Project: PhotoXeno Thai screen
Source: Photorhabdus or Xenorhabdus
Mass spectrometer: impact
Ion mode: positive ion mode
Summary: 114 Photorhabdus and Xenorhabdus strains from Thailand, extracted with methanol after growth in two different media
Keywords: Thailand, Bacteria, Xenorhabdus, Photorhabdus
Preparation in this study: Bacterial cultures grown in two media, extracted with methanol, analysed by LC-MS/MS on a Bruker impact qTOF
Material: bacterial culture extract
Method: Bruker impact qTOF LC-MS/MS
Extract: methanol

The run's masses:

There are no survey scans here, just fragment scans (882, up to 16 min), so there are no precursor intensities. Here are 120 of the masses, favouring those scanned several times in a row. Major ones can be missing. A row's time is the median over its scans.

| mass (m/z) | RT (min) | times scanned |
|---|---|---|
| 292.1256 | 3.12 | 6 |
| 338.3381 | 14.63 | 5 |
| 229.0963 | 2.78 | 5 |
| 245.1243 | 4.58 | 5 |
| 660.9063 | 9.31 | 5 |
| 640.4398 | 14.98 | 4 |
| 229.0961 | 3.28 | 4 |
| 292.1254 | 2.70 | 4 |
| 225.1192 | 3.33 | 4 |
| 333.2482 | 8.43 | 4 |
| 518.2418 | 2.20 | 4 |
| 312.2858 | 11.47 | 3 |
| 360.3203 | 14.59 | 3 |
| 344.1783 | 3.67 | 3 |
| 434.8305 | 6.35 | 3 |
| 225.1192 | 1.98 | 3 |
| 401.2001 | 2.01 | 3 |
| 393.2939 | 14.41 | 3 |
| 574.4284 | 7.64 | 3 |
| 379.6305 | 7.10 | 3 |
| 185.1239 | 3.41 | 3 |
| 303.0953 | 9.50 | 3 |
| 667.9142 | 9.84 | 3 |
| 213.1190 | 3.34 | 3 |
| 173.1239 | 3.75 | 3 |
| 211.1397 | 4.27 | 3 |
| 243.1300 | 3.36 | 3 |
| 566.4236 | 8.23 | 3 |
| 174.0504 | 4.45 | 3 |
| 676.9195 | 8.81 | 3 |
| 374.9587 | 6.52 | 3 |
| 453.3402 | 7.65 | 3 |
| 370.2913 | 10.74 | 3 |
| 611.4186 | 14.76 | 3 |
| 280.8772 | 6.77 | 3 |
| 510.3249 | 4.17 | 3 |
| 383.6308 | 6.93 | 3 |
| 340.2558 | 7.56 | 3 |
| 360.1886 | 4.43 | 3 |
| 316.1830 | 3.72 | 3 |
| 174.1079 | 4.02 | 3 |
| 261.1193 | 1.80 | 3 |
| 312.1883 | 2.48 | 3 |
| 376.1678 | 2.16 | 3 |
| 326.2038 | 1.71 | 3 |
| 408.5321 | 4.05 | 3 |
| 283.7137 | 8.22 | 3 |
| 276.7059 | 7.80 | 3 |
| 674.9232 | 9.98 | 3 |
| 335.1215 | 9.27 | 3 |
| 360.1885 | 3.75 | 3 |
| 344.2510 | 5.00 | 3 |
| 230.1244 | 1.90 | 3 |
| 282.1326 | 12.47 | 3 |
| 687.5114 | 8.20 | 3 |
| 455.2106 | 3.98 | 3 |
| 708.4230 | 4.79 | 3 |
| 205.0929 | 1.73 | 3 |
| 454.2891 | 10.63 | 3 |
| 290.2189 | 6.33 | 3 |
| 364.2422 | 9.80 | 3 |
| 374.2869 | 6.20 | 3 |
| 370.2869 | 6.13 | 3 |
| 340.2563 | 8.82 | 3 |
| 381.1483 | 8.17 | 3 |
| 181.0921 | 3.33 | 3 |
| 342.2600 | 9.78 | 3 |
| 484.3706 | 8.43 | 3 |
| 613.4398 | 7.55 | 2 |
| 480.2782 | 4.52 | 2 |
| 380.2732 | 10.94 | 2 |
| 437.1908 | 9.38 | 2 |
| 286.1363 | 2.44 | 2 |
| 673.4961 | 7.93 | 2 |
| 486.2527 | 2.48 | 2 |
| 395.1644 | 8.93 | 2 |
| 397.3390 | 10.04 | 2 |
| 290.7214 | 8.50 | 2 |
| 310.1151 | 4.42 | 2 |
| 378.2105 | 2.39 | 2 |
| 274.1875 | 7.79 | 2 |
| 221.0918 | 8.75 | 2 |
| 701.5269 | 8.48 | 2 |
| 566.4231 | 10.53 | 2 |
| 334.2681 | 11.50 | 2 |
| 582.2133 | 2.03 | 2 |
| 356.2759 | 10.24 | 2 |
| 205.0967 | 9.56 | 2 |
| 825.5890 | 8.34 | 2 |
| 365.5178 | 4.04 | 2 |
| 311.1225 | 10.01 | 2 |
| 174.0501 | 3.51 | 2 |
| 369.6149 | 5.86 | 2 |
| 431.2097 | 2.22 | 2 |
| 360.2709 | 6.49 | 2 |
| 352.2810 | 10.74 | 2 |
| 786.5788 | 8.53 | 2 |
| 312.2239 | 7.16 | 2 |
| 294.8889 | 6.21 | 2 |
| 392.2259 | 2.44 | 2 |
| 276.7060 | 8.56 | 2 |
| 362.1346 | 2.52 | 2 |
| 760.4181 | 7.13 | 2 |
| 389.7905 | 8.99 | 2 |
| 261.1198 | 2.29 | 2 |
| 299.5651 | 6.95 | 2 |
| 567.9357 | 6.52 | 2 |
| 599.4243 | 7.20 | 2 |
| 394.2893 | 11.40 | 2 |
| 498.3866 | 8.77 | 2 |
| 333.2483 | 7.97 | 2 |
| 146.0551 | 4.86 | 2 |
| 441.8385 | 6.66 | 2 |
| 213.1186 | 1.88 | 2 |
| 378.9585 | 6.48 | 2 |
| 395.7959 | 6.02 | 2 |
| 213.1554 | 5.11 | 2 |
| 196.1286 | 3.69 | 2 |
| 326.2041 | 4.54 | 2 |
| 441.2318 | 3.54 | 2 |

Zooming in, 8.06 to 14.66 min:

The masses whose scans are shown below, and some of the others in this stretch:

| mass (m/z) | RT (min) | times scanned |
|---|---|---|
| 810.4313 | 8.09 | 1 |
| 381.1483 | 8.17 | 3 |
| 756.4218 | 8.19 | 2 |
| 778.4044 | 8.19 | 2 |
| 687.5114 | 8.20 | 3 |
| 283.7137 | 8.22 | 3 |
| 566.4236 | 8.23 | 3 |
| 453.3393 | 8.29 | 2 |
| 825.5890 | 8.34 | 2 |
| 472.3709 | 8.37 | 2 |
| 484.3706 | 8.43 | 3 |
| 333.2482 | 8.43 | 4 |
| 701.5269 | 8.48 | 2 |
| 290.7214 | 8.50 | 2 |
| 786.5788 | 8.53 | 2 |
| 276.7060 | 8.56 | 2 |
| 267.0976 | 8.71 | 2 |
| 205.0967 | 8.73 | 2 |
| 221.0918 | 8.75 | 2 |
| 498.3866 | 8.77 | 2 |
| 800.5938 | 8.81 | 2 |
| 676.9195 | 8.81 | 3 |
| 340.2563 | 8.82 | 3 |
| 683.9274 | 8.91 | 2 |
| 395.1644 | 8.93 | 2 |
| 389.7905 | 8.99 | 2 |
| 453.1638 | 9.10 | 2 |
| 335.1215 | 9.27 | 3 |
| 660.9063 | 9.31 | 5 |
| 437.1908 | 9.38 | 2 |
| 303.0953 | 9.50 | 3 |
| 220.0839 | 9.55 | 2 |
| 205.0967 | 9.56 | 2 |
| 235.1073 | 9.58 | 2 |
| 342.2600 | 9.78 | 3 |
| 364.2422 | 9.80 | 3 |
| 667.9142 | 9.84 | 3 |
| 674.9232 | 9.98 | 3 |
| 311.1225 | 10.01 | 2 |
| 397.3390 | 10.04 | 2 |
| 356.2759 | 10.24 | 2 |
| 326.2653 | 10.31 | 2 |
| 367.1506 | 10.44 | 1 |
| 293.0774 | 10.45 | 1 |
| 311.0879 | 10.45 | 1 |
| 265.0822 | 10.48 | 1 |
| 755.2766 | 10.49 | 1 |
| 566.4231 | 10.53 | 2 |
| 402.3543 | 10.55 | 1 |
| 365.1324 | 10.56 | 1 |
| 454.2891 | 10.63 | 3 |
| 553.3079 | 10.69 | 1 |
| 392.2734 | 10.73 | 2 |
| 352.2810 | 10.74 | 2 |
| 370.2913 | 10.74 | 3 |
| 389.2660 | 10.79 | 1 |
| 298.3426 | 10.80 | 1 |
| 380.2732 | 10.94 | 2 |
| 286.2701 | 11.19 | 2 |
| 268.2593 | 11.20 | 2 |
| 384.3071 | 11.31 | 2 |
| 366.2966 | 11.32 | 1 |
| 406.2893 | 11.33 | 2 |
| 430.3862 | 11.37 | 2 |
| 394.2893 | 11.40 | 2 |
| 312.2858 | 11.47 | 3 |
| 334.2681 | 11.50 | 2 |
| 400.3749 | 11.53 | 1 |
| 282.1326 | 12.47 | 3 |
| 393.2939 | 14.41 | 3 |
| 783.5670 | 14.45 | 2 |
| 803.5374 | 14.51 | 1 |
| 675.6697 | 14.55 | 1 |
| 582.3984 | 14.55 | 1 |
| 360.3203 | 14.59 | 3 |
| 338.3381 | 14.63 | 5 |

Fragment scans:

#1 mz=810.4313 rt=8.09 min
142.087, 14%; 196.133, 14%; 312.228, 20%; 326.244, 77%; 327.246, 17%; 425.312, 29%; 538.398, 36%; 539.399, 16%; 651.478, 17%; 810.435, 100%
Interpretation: Tentative composition C39H61N7NaO10+. This ion alone may not settle the call. Estimated probability 0.72.
Fragment ions:
- 196.133 C11H18NO2+
- 810.435 precursor

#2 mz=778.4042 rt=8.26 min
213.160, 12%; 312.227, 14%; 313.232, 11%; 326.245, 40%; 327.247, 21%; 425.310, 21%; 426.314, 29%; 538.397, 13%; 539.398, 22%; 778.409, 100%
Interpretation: [M+Na]+ of C38H57N7O9; a weak lead is CCC(C)C1NC(=O)C(C(C)C)NC(=O)C(C(C)O)NC(=O)C(Cc2c[nH]c3ccccc23)NC(=O)C(NC(C)=O)C(C)OC(=O)C(CC(C)C)NC1=O or something close to it. Estimated probability 0.51. Class: Peptidomimetics. This ion alone may not settle the call.

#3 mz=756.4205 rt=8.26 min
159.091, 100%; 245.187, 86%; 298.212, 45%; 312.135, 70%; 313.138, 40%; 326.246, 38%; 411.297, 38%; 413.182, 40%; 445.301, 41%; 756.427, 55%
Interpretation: Comes out with scan 2, and together they fit one molecule, C38H57N7O9, as [M+Na]+ there and [M+H]+ here. [M+H]+ of C38H57N7O9; a weak lead is CCC(C)C1NC(=O)C(C(C)C)NC(=O)C(C(C)O)NC(=O)C(Cc2c[nH]c3ccccc23)NC(=O)C(NC(C)=O)C(C)OC(=O)C(CC(C)C)NC1=O or something close to it. Estimated probability 0.51. Class: Peptidomimetics.
Fragment ions:
- 159.091 C10H11N2+
- 756.427 precursor
Ranked candidates for C38H57N7O9 [M+H]+:
- 38% CCC(C)C1NC(=O)C(C(C)C)NC(=O)C(C(C)O)NC(=O)C(Cc2c[nH]c3ccccc23)NC(=O)C(NC(C)=O)C(C)OC(=O)C(CC(C)C)NC1=O
- 62% none of these

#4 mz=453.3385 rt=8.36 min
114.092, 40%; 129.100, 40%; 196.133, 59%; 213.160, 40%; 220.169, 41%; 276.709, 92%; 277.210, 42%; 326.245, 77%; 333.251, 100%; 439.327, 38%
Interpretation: No confident formula. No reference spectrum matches.

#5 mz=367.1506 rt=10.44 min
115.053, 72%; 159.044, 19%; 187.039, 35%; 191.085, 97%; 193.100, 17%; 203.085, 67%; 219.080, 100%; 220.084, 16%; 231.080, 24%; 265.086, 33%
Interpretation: Ion C22H23O5+, likely [M+H]+ of C22H22O5; structure open. Estimated probability 0.81.
Fragment ions:
- 115.053 C9H7+
- 159.044 C10H7O2+
- 187.039 C11H7O3+ (loss of C11H16O2)
- 191.085 C15H11+ (loss of C7H12O5)
- 193.100 C15H13+ (loss of C7H10O5)
- 203.085 C16H11+ (loss of C6H12O5)
- 219.080 C16H11O+ (loss of C6H12O4)
- 231.080 C17H11O+ (loss of C5H12O4)
- 265.086 C17H13O3+ (loss of C5H10O2)

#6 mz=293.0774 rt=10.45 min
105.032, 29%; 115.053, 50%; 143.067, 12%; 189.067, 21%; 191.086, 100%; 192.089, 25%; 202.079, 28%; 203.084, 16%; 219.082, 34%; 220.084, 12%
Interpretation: Ion C18H13O4+, likely [M+H]+ of C18H12O4; structure open. Estimated probability 0.89.
Fragment ions:
- 105.032 C7H5O+ (loss of C11H8O3)
- 115.053 C9H7+ (loss of C9H6O4)
- 189.067 C15H9+ (loss of C3H4O4)
- 191.086 C15H11+ (loss of C3H2O4)
- 203.084 C16H11+ (loss of C2H2O4)
- 219.082 C16H11O+ (loss of C2H2O3)
Ranked candidates for C18H12O4 [M+H]+:
- 17% O=C1OC(=O)C2C1C1OC2(c2ccccc2)c2ccccc21
- 14% Ralfuranone I, O=C(O)C1=C(c2ccccc2)C(=Cc2ccccc2)C(=O)O1
- 4% 3,6-diphenylcyclohexane-1,2,4,5-tetrone, O=C1C(=O)C(c2ccccc2)C(=O)C(=O)C1c1ccccc1
- 65% none of these

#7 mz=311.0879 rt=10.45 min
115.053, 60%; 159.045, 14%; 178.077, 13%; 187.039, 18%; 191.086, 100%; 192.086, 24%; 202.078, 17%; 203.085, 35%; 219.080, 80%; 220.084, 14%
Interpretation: Tentative composition C18H15O5+. This ion alone may not settle the call. Estimated probability 0.69.
Fragment ions:
- 115.053 C9H7+ (loss of C9H8O5)
- 159.045 C10H7O2+ (loss of C8H8O3)
- 187.039 C11H7O3+ (loss of C7H8O2)
- 191.086 C15H11+ (loss of C3H4O5)
- 203.085 C16H11+ (loss of C2H4O5)
- 219.080 C16H11O+ (loss of C2H4O4)

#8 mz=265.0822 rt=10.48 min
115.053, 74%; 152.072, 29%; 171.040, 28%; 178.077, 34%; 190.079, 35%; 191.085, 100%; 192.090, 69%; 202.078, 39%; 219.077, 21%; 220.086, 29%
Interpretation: Tentative composition C17H13O3+. Estimated probability 0.59.
Fragment ions:
- 115.053 C9H7+ (loss of C8H6O3)
- 191.085 C15H11+ (loss of C2H2O3)
- 219.077 C16H11O+ (loss of CH2O2)

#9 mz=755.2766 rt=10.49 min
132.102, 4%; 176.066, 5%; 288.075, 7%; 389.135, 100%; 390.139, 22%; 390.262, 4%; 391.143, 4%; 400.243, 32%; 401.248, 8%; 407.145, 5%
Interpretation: Comes out with scan 5, and the two masses fit one molecule, C22H22O5, as [M+H]+ there and [2M+Na]+ here. Going by this scan only: Tentative formulas, best first: C29H47N4O19+ 0.09. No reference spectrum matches.

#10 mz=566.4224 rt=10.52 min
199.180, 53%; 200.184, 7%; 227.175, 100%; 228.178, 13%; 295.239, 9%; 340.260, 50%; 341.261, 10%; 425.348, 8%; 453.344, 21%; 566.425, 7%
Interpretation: Ion C30H56N5O5+, likely [M+H]+ of C30H55N5O5; structure open. Estimated probability 0.99.
Fragment ions:
- 199.180 C11H23N2O+
- 227.175 C12H23N2O2+
- 340.260 C18H34N3O3+
- 566.425 precursor
Ranked candidates for C30H55N5O5 [M+H]+:
- 19% CC(C)CC1NC(=O)C(CC(C)C)NC(=O)C(CC(C)C)NC(=O)C(CC(C)C)NC(=O)C(CC(C)C)NC1=O
- 13% Viscumamide, CCC(C)C1NC(=O)C(CC(C)C)NC(=O)C(C(C)CC)NC(=O)C(CC(C)C)NC(=O)C(CC(C)C)NC1=O
- 7% Clavatustide C, CCC(C)C1NC(=O)C(CC(C)C)NC(=O)C(CC(C)C)NC(=O)C(CC(C)C)NC(=O)C(C(C)CC)NC1=O
- 7% Cyclo-(L-Ile-Leu-Leu-Leu-Leu), CCC(C)C1NC(=O)C(CC(C)C)NC(=O)C(CC(C)C)NC(=O)C(CC(C)C)NC(=O)C(CC(C)C)NC1=O
- 54% none of these

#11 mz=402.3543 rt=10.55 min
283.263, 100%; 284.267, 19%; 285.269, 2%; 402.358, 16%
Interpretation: [M]+ of C23H48NO4; probably 2-hexadecanoyloxyethyl-bis(2-hydroxyethyl)-methylazanium, CCCCCCCCCCCCCCCC(=O)OCC[N+](C)(CCO)CCO or a near isomer. Estimated probability 0.70.
Fragment ions:
- 283.263 C18H35O2+ (loss of C5H13NO2)
- 402.358 precursor

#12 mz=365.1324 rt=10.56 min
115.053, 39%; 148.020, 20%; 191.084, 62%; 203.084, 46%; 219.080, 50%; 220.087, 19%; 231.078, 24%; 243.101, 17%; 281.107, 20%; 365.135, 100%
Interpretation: Losses from the precursor: C6H10O5 to 203.084. No confident formula. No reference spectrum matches.

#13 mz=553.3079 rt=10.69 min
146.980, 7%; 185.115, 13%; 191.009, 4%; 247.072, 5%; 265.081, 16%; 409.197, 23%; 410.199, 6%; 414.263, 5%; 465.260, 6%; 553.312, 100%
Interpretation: Tentatively tris[2-(2-butoxyethoxy)ethyl] phosphate, CCCCOCCOCCOP(=O)(OCCOCCOCCCC)OCCOCCOCCCC (C24H51O10P, [M+Na]+). Estimated probability 0.68. Class: Organic phosphoric acids and derivatives.
Fragment ions:
- 146.980 C2H5NaO4P+
- 553.312 precursor
Ranked candidates for C24H51O10P [M+Na]+:
- 68% tris[2-(2-butoxyethoxy)ethyl] phosphate, CCCCOCCOCCOP(=O)(OCCOCCOCCCC)OCCOCCOCCCC
- 32% none of these

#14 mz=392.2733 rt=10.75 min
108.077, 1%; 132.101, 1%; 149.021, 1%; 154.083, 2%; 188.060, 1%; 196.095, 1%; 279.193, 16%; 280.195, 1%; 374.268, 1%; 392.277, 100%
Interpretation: Tentative composition C21H39NNaO4+. This ion alone may not settle the call. Estimated probability 0.69.
Fragment ions:
- 108.077 C5H11NNa+
- 154.083 C6H13NNaO2+
- 374.268 C21H37NNaO3+ (loss of H2O)
- 392.277 precursor

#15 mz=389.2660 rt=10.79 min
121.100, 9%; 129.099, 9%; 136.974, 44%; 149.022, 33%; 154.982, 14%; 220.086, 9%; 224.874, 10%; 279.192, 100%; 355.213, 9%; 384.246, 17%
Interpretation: Tentative composition C24H37O4+. Estimated probability 0.59.
Fragment ions:
- 121.100 C9H13+
- 149.022 C8H5O3+
- 279.192 C17H27O3+ (loss of C7H10O)
Ranked candidates for C24H36O4 [M+H]+:
- 6% 2-[(E)-hexadec-9-enoxy]carbonylbenzoic acid, CCCCCCC=CCCCCCCCCOC(=O)c1ccccc1C(=O)O
- 6% 2-[(E)-hexadec-8-enoxy]carbonylbenzoic acid, CCCCCCCC=CCCCCCCCOC(=O)c1ccccc1C(=O)O
- 4% C=C(C)COC(=O)c1ccccc1C(=O)OCCCCCCCCCCCC
- 4% 2-[(E)-hexadec-7-enoxy]carbonylbenzoic acid, CCCCCCCCC=CCCCCCCOC(=O)c1ccccc1C(=O)O
- 4% 2-[(E)-hexadec-10-enoxy]carbonylbenzoic acid, CCCCCC=CCCCCCCCCCOC(=O)c1ccccc1C(=O)O
- 76% none of these

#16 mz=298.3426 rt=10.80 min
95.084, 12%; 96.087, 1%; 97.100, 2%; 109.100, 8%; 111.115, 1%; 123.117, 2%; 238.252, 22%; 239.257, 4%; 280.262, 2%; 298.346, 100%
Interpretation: Low-mass fragments fit 97.100 C7H13+. No confident formula. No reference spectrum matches.

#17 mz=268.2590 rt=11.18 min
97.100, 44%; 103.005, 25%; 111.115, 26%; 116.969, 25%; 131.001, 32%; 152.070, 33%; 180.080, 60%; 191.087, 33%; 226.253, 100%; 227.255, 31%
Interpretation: Tentative composition C17H34NO+. A better scan would help confirm this. Much of the strong signal is not assigned to this ion.

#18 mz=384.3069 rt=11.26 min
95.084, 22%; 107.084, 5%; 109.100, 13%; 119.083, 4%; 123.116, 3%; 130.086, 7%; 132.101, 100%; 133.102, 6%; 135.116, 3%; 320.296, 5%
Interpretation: Tentative composition C22H42NO4+. Estimated probability 0.89. Class: Carboxylic acids and derivatives.
Fragment ions:
- 95.084 C7H11+
- 107.084 C8H11+
- 109.100 C8H13+
- 130.086 C6H12NO2+
- 132.101 C6H14NO2+
- 320.296 C21H38NO+ (loss of CH2O2 + H2O)

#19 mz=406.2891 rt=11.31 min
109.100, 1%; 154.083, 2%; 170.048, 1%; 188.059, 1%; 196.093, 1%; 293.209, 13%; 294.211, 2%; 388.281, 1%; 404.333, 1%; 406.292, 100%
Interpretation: Ion C22H41NNaO4+, likely [M+Na]+ of C22H41NO4; structure open. Estimated probability 0.81. Class: Carboxylic acids and derivatives. This ion alone may not settle the call.
Fragment ions:
- 154.083 C6H13NNaO2+
- 196.093 C8H15NNaO3+
- 388.281 C22H39NNaO3+ (loss of H2O)
- 406.292 precursor

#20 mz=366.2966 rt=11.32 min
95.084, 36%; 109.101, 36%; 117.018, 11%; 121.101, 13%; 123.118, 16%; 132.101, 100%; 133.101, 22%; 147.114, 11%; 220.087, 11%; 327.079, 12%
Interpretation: Composition C22H40NO3+; not identified further. Estimated probability 0.94.
Fragment ions:
- 95.084 C7H11+
- 109.101 C8H13+
- 121.101 C9H13+
- 123.118 C9H15+
- 132.101 C6H14NO2+

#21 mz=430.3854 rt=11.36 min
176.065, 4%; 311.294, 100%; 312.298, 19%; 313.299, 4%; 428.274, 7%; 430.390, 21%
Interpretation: [M]+ of C25H52NO4; a weak lead is bis(2-hydroxyethyl)-methyl-(2-octadecanoyloxyethyl)azanium, CCCCCCCCCCCCCCCCCC(=O)OCC[N+](C)(CCO)CCO or something close to it. Estimated probability 0.62.
Fragment ions:
- 311.294 C20H39O2+ (loss of C5H13NO2)
- 430.390 precursor

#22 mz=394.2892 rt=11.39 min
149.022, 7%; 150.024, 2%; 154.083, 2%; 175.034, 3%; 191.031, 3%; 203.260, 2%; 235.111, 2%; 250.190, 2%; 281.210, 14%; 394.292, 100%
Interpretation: Tentative composition C21H41NNaO4+. A better scan would help confirm this.

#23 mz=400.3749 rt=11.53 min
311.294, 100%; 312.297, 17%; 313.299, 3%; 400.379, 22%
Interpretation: [M]+ of C24H50NO3; a weak lead is 2-hydroxyethyl-dimethyl-(2-octadecanoyloxyethyl)azanium, CCCCCCCCCCCCCCCCCC(=O)OCC[N+](C)(C)CCO or something close to it. Estimated probability 0.59.
Fragment ions:
- 311.294 C20H39O2+ (loss of C4H11NO)
- 400.379 precursor

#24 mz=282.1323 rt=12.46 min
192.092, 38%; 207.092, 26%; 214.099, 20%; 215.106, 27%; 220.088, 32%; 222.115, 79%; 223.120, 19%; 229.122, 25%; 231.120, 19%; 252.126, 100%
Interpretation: No confident formula. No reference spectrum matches.

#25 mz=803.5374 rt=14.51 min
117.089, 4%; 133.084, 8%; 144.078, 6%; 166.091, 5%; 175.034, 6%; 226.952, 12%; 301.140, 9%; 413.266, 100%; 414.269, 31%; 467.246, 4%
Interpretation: Composition C48H76NaO8+; not identified further. Estimated probability 0.95. Class: Steroids and steroid derivatives.
Fragment ions:
- 175.034 C8H8NaO3+

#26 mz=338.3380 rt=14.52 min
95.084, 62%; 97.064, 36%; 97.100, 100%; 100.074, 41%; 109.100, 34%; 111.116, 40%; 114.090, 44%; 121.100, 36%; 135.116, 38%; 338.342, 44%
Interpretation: Composition C22H44NO+; not identified further. Estimated probability 1.00. Class: Fatty Acyls.
Fragment ions:
- 95.084 C7H11+
- 97.064 C6H9O+
- 97.100 C7H13+
- 100.074 C5H10NO+
- 109.100 C8H13+
- 111.116 C8H15+
- 114.090 C6H12NO+
- 121.100 C9H13+
- 135.116 C10H15+
- 338.342 precursor

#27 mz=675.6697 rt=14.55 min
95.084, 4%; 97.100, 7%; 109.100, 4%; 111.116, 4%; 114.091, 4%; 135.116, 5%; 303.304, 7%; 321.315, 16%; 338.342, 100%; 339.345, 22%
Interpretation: Composition C44H87N2O2+; not identified further. Estimated probability 0.99. Class: Fatty Acyls.
Fragment ions:
- 97.100 C7H13+
- 109.100 C8H13+
- 111.116 C8H15+
- 135.116 C10H15+
- 303.304 C22H39+
- 321.315 C22H41O+
- 338.342 C22H44NO+

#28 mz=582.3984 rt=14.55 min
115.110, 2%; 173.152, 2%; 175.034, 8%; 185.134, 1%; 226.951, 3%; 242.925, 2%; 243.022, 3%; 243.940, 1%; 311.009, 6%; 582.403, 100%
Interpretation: Tentative formulas, best first: C29H62NO6P2+ 0.08. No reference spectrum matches.

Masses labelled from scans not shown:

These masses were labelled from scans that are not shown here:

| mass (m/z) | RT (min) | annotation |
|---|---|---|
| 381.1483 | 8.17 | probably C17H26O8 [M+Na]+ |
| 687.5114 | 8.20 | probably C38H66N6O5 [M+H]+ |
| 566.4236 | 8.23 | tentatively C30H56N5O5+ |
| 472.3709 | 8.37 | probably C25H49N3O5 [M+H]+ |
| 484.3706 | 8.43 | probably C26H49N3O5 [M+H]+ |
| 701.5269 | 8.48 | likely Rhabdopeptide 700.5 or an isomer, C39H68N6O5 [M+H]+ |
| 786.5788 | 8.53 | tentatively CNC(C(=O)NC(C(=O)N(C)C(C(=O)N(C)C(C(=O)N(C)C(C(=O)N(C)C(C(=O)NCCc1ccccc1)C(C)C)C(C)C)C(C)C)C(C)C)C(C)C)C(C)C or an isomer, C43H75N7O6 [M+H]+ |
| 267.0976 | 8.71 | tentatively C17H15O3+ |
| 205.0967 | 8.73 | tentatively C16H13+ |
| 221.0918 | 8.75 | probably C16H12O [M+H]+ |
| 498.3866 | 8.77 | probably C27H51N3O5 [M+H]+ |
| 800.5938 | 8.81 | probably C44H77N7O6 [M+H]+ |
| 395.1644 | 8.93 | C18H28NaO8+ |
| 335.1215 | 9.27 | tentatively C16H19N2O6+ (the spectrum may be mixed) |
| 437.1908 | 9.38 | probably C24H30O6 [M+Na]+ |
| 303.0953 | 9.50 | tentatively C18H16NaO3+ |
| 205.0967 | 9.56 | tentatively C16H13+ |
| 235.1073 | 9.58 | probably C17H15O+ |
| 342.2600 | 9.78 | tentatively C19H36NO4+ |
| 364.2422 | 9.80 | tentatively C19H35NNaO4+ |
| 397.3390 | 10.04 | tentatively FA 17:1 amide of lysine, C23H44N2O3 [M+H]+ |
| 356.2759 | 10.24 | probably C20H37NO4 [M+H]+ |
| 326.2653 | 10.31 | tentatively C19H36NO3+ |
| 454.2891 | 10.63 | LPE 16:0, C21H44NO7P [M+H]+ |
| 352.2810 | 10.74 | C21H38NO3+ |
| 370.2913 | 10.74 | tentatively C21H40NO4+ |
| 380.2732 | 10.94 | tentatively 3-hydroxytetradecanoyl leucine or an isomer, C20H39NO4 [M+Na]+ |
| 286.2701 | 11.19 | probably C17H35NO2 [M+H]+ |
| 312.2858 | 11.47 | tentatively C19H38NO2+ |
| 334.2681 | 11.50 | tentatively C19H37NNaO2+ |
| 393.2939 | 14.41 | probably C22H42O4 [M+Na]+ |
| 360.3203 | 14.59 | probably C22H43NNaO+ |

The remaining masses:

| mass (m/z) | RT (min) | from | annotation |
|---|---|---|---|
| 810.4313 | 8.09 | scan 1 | tentatively C39H61N7NaO10+ |
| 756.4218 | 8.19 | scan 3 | tentatively CCC(C)C1NC(=O)C(C(C)C)NC(=O)C(C(C)O)NC(=O)C(Cc2c[nH]c3ccccc23)NC(=O)C(NC(C)=O)C(C)OC(=O)C(CC(C)C)NC1=O or an isomer, C38H57N7O9 [M+H]+ |
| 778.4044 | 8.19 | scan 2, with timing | probably [M+Na]+ of the molecule that gives 756.4218 (C38H57N7O9) |
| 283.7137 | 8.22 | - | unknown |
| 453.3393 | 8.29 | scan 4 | unknown |
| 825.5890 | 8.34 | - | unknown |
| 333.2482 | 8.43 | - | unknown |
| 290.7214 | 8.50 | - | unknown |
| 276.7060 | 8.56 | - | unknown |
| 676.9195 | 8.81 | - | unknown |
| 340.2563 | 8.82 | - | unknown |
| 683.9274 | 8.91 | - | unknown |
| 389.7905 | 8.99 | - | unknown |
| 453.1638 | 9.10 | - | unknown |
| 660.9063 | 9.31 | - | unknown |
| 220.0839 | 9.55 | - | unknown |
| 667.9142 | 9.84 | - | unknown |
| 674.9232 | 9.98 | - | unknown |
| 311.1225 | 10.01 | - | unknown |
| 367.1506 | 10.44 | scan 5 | probably C22H22O5 [M+H]+ |
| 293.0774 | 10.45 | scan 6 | probably C18H12O4 [M+H]+ |
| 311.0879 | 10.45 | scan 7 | tentatively C18H15O5+ |
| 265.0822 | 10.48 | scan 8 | tentatively C17H13O3+ |
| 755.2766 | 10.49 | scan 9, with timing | probably [2M+Na]+ of the molecule that gives 367.1506 (C22H22O5) |
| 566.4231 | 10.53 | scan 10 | probably C30H55N5O5 [M+H]+ |
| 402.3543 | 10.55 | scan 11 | likely 2-hexadecanoyloxyethyl-bis(2-hydroxyethyl)-methylazanium or an isomer, C23H48NO4 [M]+, usually a lab contaminant |
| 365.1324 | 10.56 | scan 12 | unknown |
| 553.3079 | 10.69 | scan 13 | tentatively tris[2-(2-butoxyethoxy)ethyl] phosphate, C24H51O10P [M+Na]+, usually a lab contaminant |
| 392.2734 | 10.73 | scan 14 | tentatively C21H39NNaO4+ |
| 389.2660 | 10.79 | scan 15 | tentatively C24H37O4+ |
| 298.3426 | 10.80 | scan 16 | unknown |
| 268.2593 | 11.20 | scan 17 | tentatively C17H34NO+ (the spectrum may be mixed) |
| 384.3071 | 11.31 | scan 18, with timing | probably [M+H]+ of the molecule that gives 406.2893 (C22H41NO4) |
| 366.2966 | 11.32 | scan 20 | C22H40NO3+ |
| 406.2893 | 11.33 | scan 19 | probably C22H41NO4 [M+Na]+ |
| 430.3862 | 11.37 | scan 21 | tentatively bis(2-hydroxyethyl)-methyl-(2-octadecanoyloxyethyl)azanium or an isomer, C25H52NO4 [M]+, usually a lab contaminant |
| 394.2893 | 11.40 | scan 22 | tentatively C21H41NNaO4+ |
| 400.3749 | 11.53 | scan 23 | tentatively 2-hydroxyethyl-dimethyl-(2-octadecanoyloxyethyl)azanium or an isomer, C24H50NO3 [M]+, usually a lab contaminant |
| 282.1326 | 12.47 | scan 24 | unknown |
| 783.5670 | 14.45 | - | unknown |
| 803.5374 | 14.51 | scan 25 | C48H76NaO8+ |
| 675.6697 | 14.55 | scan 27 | C44H87N2O2+ |
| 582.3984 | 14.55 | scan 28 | unknown |
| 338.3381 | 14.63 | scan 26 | C22H44NO+ |

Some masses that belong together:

- At 8.19 min, 2 masses probably come from one molecule, tentatively CCC(C)C1NC(=O)C(C(C)C)NC(=O)C(C(C)O)NC(=O)C(Cc2c[nH]c3ccccc23)NC(=O)C(NC(C)=O)C(C)OC(=O)C(CC(C)C)NC1=O or an isomer (C38H57N7O9): 756.4218 [M+H]+ and 778.4044 [M+Na]+.
- At 10.44 min, 2 masses probably come from one molecule, C22H22O5: 367.1506 [M+H]+ and 755.2766 [2M+Na]+.
- At 11.33 min, 2 masses probably come from one molecule, C22H41NO4: 406.2893 [M+Na]+ and 384.3071 [M+H]+.